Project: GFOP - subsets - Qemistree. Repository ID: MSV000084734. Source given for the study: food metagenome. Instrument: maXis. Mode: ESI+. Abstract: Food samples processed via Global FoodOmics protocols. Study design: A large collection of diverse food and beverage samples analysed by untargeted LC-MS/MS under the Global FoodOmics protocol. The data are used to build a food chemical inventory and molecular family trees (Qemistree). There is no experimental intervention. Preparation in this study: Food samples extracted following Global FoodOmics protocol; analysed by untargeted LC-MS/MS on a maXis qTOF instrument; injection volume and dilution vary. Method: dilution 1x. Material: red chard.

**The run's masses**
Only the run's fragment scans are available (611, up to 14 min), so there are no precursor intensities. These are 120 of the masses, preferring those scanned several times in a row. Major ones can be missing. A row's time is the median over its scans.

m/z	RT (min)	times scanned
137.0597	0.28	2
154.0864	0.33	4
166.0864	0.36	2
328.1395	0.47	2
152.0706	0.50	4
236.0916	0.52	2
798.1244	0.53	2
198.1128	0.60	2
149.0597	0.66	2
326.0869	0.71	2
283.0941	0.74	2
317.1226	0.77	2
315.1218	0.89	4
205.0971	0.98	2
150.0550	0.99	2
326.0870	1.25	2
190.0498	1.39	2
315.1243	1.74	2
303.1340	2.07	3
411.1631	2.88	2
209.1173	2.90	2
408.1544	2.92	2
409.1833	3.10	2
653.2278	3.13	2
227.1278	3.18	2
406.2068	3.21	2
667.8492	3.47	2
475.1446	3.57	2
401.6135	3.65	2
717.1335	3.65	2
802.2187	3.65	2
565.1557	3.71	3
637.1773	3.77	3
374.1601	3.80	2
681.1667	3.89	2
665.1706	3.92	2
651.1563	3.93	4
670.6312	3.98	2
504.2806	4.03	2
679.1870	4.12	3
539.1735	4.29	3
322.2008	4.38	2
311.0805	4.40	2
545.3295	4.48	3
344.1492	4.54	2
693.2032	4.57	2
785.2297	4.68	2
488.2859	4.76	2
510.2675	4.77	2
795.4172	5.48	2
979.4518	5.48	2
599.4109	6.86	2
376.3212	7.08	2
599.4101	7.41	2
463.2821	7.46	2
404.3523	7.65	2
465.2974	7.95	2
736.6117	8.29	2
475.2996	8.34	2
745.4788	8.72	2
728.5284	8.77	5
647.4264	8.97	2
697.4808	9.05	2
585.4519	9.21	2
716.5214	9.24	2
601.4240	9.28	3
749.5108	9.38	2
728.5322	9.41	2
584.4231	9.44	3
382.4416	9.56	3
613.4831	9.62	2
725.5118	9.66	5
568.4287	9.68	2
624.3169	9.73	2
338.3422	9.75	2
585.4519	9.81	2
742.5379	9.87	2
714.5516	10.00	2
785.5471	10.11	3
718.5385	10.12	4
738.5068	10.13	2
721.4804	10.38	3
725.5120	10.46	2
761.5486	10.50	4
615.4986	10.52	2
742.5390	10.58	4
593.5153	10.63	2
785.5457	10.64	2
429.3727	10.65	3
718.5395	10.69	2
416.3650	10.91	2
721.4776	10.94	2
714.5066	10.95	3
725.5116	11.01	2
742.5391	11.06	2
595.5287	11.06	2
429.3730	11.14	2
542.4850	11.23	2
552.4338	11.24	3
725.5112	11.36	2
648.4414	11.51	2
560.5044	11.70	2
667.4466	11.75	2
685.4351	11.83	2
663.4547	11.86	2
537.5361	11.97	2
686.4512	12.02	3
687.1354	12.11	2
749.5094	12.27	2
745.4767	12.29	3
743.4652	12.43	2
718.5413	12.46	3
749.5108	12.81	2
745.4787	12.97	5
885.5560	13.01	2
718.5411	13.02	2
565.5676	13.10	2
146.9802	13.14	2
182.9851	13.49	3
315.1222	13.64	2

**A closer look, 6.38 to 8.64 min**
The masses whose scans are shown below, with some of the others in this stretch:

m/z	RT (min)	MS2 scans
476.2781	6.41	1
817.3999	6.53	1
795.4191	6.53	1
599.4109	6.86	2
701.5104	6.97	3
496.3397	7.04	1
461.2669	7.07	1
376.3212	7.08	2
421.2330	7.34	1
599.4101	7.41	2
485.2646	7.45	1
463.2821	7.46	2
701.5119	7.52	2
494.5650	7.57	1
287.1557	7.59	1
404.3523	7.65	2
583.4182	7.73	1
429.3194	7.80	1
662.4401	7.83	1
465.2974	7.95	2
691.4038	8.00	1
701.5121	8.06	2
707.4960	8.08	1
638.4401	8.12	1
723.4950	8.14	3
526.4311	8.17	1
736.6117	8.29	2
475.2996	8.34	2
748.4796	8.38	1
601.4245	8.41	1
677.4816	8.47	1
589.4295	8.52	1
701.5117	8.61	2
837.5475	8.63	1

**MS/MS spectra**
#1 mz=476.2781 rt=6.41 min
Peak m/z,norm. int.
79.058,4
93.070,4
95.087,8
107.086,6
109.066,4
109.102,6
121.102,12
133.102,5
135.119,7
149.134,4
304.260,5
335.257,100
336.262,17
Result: Fragments are those of a lysophosphatidylethanolamine. Mass fits LPE 18:3, C23H42NO7P, as [M+H]+.
Annotated peaks:
  m/z 335.257 C21H35O3+ (loss of C2H8NO4P)
  m/z 121.102 C9H13+
  m/z 109.102 C8H13+
  m/z 107.086 C8H11+
  m/z 95.087 C7H11+
  m/z 93.070 C7H9+

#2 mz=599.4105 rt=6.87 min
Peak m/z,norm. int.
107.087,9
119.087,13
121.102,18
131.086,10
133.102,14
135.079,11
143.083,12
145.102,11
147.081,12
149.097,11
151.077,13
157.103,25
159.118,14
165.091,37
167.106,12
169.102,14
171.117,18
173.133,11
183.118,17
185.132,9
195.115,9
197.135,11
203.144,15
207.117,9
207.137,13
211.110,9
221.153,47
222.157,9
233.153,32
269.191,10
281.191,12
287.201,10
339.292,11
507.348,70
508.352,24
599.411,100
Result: Ion formula C40H55O4+; adduct and structure open. Confidence 0.95. Likely class: Prenol lipids.
Annotated peaks:
  m/z 599.411 C40H55O4+ (precursor)
  m/z 507.348 C33H47O4+ (loss of C7H8)
  m/z 287.201 C19H27O2+
  m/z 281.191 C20H25O+
  m/z 269.191 C19H25O+
  m/z 233.153 C15H21O2+
  m/z 221.153 C14H21O2+
  m/z 207.137 C13H19O2+
  m/z 207.117 C16H15+
  m/z 203.144 C14H19O+
  m/z 185.132 C14H17+
  m/z 173.133 C13H17+
  m/z 171.117 C13H15+
  m/z 167.106 C10H15O2+
  m/z 165.091 C10H13O2+
  m/z 159.118 C12H15+
  m/z 149.097 C10H13O+
  m/z 147.081 C10H11O+
  m/z 133.102 C10H13+
  m/z 131.086 C10H11+
  m/z 121.102 C9H13+

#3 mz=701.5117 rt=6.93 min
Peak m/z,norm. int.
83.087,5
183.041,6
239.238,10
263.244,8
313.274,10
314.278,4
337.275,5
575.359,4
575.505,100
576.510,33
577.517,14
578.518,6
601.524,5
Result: Tentatively 1-palmitoyl-2-linoleoyl-glycero-3-phosphoethanol, CCCCCC=CCC=CCCCCCCCC(=O)OC(COC(=O)CCCCCCCCCCCCCCC)COP(=O)(O)OCC or a related isomer (C39H73O8P, [M+H]+). Confidence 0.54. Likely class: Glycerophospholipids.
Annotated peaks:
  m/z 577.517 C37H69O4+ (loss of C2H5O4P)
  m/z 575.505 C37H67O4+ (loss of C2H7O4P)
  m/z 337.275 C21H37O3+
  m/z 313.274 C19H37O3+

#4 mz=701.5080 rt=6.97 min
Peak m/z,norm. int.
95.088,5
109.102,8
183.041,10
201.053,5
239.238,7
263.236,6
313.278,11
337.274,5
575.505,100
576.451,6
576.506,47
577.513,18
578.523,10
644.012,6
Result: Tentatively 1-palmitoyl-2-linoleoyl-glycero-3-phosphoethanol, CCCCCC=CCC=CCCCCCCCC(=O)OC(COC(=O)CCCCCCCCCCCCCCC)COP(=O)(O)OCC or a related isomer (C39H73O8P, [M+H]+). Confidence 0.55. Likely class: Glycerophospholipids.
Annotated peaks:
  m/z 575.505 C37H67O4+ (loss of C2H7O4P)
  m/z 337.274 C21H37O3+
  m/z 239.238 C16H31O+
  m/z 201.053 C5H14O6P+
  m/z 109.102 C8H13+

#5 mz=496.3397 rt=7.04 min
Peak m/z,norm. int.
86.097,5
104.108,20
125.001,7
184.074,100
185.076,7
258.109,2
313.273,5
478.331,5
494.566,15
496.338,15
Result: Fragments are those of a lysophosphatidylcholine. Mass fits LPC 16:0, C24H50NO7P, as [M+H]+.
Annotated peaks:
  m/z 496.338 C24H51NO7P+ (precursor)
  m/z 478.331 C24H49NO6P+ (loss of H2O)
  m/z 313.273 C19H37O3+ (loss of C5H14NO4P)
  m/z 184.074 C5H15NO4P+
  m/z 104.108 C5H14NO+
  m/z 86.097 C5H12N+

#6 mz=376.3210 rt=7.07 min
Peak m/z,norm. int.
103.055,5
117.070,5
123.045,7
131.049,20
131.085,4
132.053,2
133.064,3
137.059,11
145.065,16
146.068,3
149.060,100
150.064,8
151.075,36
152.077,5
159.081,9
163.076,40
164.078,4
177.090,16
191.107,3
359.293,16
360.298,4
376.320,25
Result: Ion formula C24H42NO2+; adduct and structure open. Confidence 1.00. Likely class: Carboxylic acids and derivatives.
Annotated peaks:
  m/z 376.320 C24H42NO2+ (precursor)
  m/z 177.090 C11H13O2+ (loss of C13H29N)
  m/z 163.076 C10H11O2+
  m/z 159.081 C11H11O+
  m/z 151.075 C9H11O2+
  m/z 149.060 C9H9O2+
  m/z 145.065 C10H9O+
  m/z 137.059 C8H9O2+
  m/z 131.049 C9H7O+
  m/z 123.045 C7H7O2+
  m/z 117.070 C9H9+
  m/z 103.055 C8H7+

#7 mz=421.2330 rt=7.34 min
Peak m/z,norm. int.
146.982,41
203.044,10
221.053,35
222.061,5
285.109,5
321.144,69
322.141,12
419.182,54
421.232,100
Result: C18H39NaO7P+; most likely C18H39O7P as [M+Na]+. No structure assigned. Confidence 0.96. Likely class: Organic phosphoric acids and derivatives.
Annotated peaks:
  m/z 421.232 C18H39NaO7P+ (precursor)
  m/z 321.144 C12H27NaO6P+ (loss of C6H12O)
  m/z 285.109 C10H22O7P+ (loss of C8H17Na)
  m/z 203.044 C6H13NaO4P+
  m/z 146.982 C2H5NaO4P+
Ranked candidates for C18H39O7P [M+Na]+:
  Tri(butoxyethyl)phosphate, CCCCOCCOP(=O)(OCCOCCCC)OCCOCCCC, p=17%
  other, p=83%

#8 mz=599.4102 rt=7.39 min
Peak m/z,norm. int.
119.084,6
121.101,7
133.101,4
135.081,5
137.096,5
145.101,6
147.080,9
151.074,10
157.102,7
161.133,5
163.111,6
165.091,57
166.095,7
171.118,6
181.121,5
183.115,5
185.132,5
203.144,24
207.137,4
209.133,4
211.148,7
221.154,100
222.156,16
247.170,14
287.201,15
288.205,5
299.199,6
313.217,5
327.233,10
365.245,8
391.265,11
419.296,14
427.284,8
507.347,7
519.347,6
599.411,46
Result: Tentative composition C40H55O4+. Confidence 0.76. Likely class: Prenol lipids.
Annotated peaks:
  m/z 599.411 C40H55O4+ (precursor)
  m/z 519.347 C34H47O4+ (loss of C6H8)
  m/z 507.347 C33H47O4+ (loss of C7H8)
  m/z 427.284 C27H39O4+ (loss of C13H16)
  m/z 419.296 C29H39O2+ (loss of C11H16O2)
  m/z 327.233 C22H31O2+
  m/z 313.217 C21H29O2+
  m/z 299.199 C20H27O2+
  m/z 287.201 C19H27O2+
  m/z 247.170 C16H23O2+
  m/z 221.154 C14H21O2+
  m/z 211.148 C16H19+
  m/z 209.133 C16H17+
  m/z 207.137 C13H19O2+
  m/z 203.144 C14H19O+
  m/z 185.132 C14H17+
  m/z 165.091 C10H13O2+
  m/z 163.111 C11H15O+
  m/z 161.133 C12H17+
  m/z 157.102 C12H13+
  m/z 147.080 C10H11O+
  m/z 145.101 C11H13+
  m/z 137.096 C9H13O+
  m/z 135.081 C9H11O+
  m/z 133.101 C10H13+
  m/z 121.101 C9H13+

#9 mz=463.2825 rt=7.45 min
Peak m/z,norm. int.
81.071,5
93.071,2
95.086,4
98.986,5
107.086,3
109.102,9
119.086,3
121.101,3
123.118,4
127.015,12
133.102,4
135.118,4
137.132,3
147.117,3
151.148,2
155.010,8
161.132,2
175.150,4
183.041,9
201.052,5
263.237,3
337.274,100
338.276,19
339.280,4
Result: Tentatively CCCCCC=CCC=CCCCCCCCC(=O)OCC(O)COP(=O)(O)OCC or a related isomer (C23H43O7P, [M+H]+). Confidence 0.53. Likely class: Glycerophospholipids.
Annotated peaks:
  m/z 337.274 C21H37O3+ (loss of C2H7O4P)
  m/z 201.052 C5H14O6P+
  m/z 183.041 C5H12O5P+
  m/z 155.010 C3H8O5P+
  m/z 133.102 C10H13+
  m/z 127.015 C2H8O4P+
  m/z 109.102 C8H13+
  m/z 95.086 C7H11+
  m/z 81.071 C6H9+
Ranked candidates for C23H43O7P [M+H]+:
  CCCCCC=CCC=CCCCCCCCC(=O)OCC(O)COP(=O)(O)OCC, p=41%
  CCCCCC=CCC=CCCCCCCCC(=O)OC(CO)COP(=O)(O)OCC (in silico), p=5%
  other, p=54%

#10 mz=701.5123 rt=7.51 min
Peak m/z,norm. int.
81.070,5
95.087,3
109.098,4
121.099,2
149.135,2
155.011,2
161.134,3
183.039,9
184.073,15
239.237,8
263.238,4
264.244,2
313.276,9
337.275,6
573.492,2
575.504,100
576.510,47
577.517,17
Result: Tentatively 1-palmitoyl-2-linoleoyl-glycero-3-phosphoethanol, CCCCCC=CCC=CCCCCCCCC(=O)OC(COC(=O)CCCCCCCCCCCCCCC)COP(=O)(O)OCC or a related isomer (C39H73O8P, [M+H]+). Confidence 0.55. Likely class: Glycerophospholipids.
Annotated peaks:
  m/z 577.517 C37H69O4+ (loss of C2H5O4P)
  m/z 575.504 C37H67O4+ (loss of C2H7O4P)
  m/z 337.275 C21H37O3+
  m/z 263.238 C18H31O+
  m/z 239.237 C16H31O+
  m/z 81.070 C6H9+

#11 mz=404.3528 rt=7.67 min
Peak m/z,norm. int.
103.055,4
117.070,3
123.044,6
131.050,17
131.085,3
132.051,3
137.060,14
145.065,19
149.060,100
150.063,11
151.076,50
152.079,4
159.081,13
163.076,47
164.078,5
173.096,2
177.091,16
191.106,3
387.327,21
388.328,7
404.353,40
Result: Ion formula C26H46NO2+; adduct and structure open. Confidence 1.00. Likely class: Carboxylic acids and derivatives.
Annotated peaks:
  m/z 404.353 C26H46NO2+ (precursor)
  m/z 387.327 C26H43O2+ (loss of NH3)
  m/z 177.091 C11H13O2+
  m/z 163.076 C10H11O2+
  m/z 159.081 C11H11O+
  m/z 151.076 C9H11O2+
  m/z 149.060 C9H9O2+
  m/z 145.065 C10H9O+
  m/z 137.060 C8H9O2+
  m/z 131.050 C9H7O+
  m/z 123.044 C7H7O2+
  m/z 103.055 C8H7+

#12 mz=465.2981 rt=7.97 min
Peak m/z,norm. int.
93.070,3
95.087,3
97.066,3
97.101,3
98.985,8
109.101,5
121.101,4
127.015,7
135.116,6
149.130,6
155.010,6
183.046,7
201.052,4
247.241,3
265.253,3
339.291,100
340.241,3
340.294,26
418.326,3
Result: C23H46O7P+; most likely C23H45O7P as [M+H]+. No structure assigned. Confidence 0.98. Likely class: Glycerophospholipids.
Annotated peaks:
  m/z 339.291 C21H39O3+ (loss of C2H7O4P)
  m/z 201.052 C5H14O6P+
  m/z 155.010 C3H8O5P+
  m/z 127.015 C2H8O4P+
  m/z 109.101 C8H13+
Ranked candidates for C23H45O7P [M+H]+:
  CCCCCCCCC=CCCCCCCCC(=O)OCC(O)COP(=O)(O)OCC, p=48%
  CCCCCCCCC=CCCCCCCCC(=O)OCC(O)COP(=O)(OC)OC, p=19%
  other, p=33%

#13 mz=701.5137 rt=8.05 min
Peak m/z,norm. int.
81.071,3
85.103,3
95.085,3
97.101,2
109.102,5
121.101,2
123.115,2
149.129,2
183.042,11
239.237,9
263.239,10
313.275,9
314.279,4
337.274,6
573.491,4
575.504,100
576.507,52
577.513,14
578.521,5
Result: Tentatively 1-palmitoyl-2-linoleoyl-glycero-3-phosphoethanol, CCCCCC=CCC=CCCCCCCCC(=O)OC(COC(=O)CCCCCCCCCCCCCCC)COP(=O)(O)OCC or a related isomer (C39H73O8P, [M+H]+). Confidence 0.56. Likely class: Glycerophospholipids.
Annotated peaks:
  m/z 575.504 C37H67O4+ (loss of C2H7O4P)
  m/z 337.274 C21H37O3+
  m/z 313.275 C19H37O3+
  m/z 239.237 C16H31O+
  m/z 183.042 C5H12O5P+
  m/z 109.102 C8H13+

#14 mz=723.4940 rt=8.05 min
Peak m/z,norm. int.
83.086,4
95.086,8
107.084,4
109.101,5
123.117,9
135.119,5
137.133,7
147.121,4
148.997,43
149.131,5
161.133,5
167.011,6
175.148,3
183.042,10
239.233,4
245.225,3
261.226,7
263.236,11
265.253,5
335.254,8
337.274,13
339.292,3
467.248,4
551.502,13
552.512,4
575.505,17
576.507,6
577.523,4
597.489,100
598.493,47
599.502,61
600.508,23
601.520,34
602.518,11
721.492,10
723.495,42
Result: Tentative composition C39H73NaO8P+. Another ion of the same compound would help confirm this. Confidence 0.77.
Annotated peaks:
  m/z 599.502 C37H68NaO4+ (loss of C2H5O4P)
  m/z 575.505 C37H67O4+ (loss of C2H6NaO4P)
  m/z 337.274 C21H37O3+
  m/z 265.253 C18H33O+
  m/z 263.236 C16H32NaO+
  m/z 161.133 C12H17+
  m/z 148.997 C2H7NaO4P+
  m/z 137.133 C10H17+
  m/z 123.117 C9H15+
  m/z 109.101 C8H13+
  m/z 95.086 C7H11+

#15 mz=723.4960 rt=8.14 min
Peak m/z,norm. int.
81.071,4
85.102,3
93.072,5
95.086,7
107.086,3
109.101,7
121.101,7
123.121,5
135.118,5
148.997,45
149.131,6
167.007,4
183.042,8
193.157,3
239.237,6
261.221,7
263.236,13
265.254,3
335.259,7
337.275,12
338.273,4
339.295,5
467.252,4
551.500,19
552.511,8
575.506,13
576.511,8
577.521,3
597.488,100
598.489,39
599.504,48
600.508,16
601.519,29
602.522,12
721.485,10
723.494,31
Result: C41H72O8P+; most likely C41H71O8P as [M+H]+. No structure assigned. This scan alone may not settle the call. Confidence 0.82.
Annotated peaks:
  m/z 723.494 C41H72O8P+ (precursor)
  m/z 601.519 C39H69O4+ (loss of C2H3O4P)
  m/z 599.504 C39H67O4+ (loss of C2H5O4P)
  m/z 575.506 C37H67O4+ (loss of C4H5O4P)
  m/z 337.275 C21H37O3+
  m/z 335.259 C21H35O3+
  m/z 263.236 C18H31O+
  m/z 261.221 C18H29O+
  m/z 239.237 C16H31O+
  m/z 183.042 C5H12O5P+
  m/z 135.118 C10H15+
  m/z 121.101 C9H13+
  m/z 109.101 C8H13+
  m/z 95.086 C7H11+

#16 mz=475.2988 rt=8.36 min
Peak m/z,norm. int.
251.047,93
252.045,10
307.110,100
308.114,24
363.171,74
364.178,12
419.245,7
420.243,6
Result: C28H44O4P+; most likely C28H43O4P as [M+H]+. No structure assigned. Confidence 0.90.
Annotated peaks:
  m/z 363.171 C20H28O4P+ (loss of C8H16)
  m/z 307.110 C16H20O4P+ (loss of C12H24)
  m/z 251.047 C12H12O4P+

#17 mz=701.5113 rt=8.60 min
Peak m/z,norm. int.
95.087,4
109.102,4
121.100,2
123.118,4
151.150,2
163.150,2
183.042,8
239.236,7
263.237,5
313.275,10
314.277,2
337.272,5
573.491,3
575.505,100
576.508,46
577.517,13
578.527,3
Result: Tentatively 1-palmitoyl-2-linoleoyl-glycero-3-phosphoethanol, CCCCCC=CCC=CCCCCCCCC(=O)OC(COC(=O)CCCCCCCCCCCCCCC)COP(=O)(O)OCC or a related isomer (C39H73O8P, [M+H]+). Confidence 0.56. Likely class: Glycerophospholipids.
Annotated peaks:
  m/z 575.505 C37H67O4+ (loss of C2H7O4P)
  m/z 313.275 C19H37O3+
  m/z 263.237 C18H31O+
  m/z 239.236 C16H31O+
  m/z 183.042 C5H12O5P+

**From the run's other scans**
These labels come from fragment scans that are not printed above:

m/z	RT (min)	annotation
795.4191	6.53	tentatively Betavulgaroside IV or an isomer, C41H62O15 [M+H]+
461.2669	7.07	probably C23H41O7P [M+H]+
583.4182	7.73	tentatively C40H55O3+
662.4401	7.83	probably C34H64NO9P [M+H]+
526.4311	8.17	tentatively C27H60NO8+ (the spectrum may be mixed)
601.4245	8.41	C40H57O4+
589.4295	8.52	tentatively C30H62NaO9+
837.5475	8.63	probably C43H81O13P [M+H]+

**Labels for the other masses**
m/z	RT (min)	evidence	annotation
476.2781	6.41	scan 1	LPE 18:3, C23H42NO7P [M+H]+
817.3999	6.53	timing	probably [M+Na]+ of the molecule that gives 795.4191 (tentatively Betavulgaroside IV or an isomer)
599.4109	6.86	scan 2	C40H55O4+
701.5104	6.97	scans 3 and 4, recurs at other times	tentatively 1-palmitoyl-2-linoleoyl-glycero-3-phosphoethanol or an isomer, C39H73O8P [M+H]+ (perhaps background, or a peak's tail)
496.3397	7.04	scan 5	LPC 16:0, C24H50NO7P [M+H]+
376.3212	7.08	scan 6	C24H42NO2+
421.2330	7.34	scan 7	probably C18H39O7P [M+Na]+
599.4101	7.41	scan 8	tentatively C40H55O4+
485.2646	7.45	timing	probably [M+Na]+ of the molecule that gives 463.2821 (tentatively CCCCCC=CCC=CCCCCCCCC(=O)OCC(O)COP(=O)(O)OCC or an isomer)
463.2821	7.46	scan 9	tentatively CCCCCC=CCC=CCCCCCCCC(=O)OCC(O)COP(=O)(O)OCC or an isomer, C23H43O7P [M+H]+
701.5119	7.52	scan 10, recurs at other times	tentatively 1-palmitoyl-2-linoleoyl-glycero-3-phosphoethanol or an isomer, C39H73O8P [M+H]+ (perhaps background, or a peak's tail)
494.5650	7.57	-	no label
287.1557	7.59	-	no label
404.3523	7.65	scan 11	C26H46NO2+
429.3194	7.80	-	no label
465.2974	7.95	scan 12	probably C23H45O7P [M+H]+
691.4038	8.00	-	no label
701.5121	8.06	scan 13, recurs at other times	tentatively 1-palmitoyl-2-linoleoyl-glycero-3-phosphoethanol or an isomer, C39H73O8P [M+H]+ (perhaps background, or a peak's tail)
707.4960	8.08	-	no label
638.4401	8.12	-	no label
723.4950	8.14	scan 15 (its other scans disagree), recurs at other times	probably C41H71O8P [M+H]+ (perhaps background, or a peak's tail)
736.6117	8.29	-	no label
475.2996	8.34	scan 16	probably C28H43O4P [M+H]+
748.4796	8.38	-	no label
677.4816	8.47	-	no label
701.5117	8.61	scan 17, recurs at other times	tentatively 1-palmitoyl-2-linoleoyl-glycero-3-phosphoethanol or an isomer, C39H73O8P [M+H]+ (perhaps background, or a peak's tail)

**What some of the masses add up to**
- At 6.53 min, 2 masses probably come from one molecule, tentatively Betavulgaroside IV or an isomer (C41H62O15): 795.4191 [M+H]+ and 817.3999 [M+Na]+.
- At 7.46 min, 2 masses probably come from one molecule, tentatively CCCCCC=CCC=CCCCCCCCC(=O)OCC(O)COP(=O)(O)OCC or an isomer (C23H43O7P): 463.2821 [M+H]+ and 485.2646 [M+Na]+.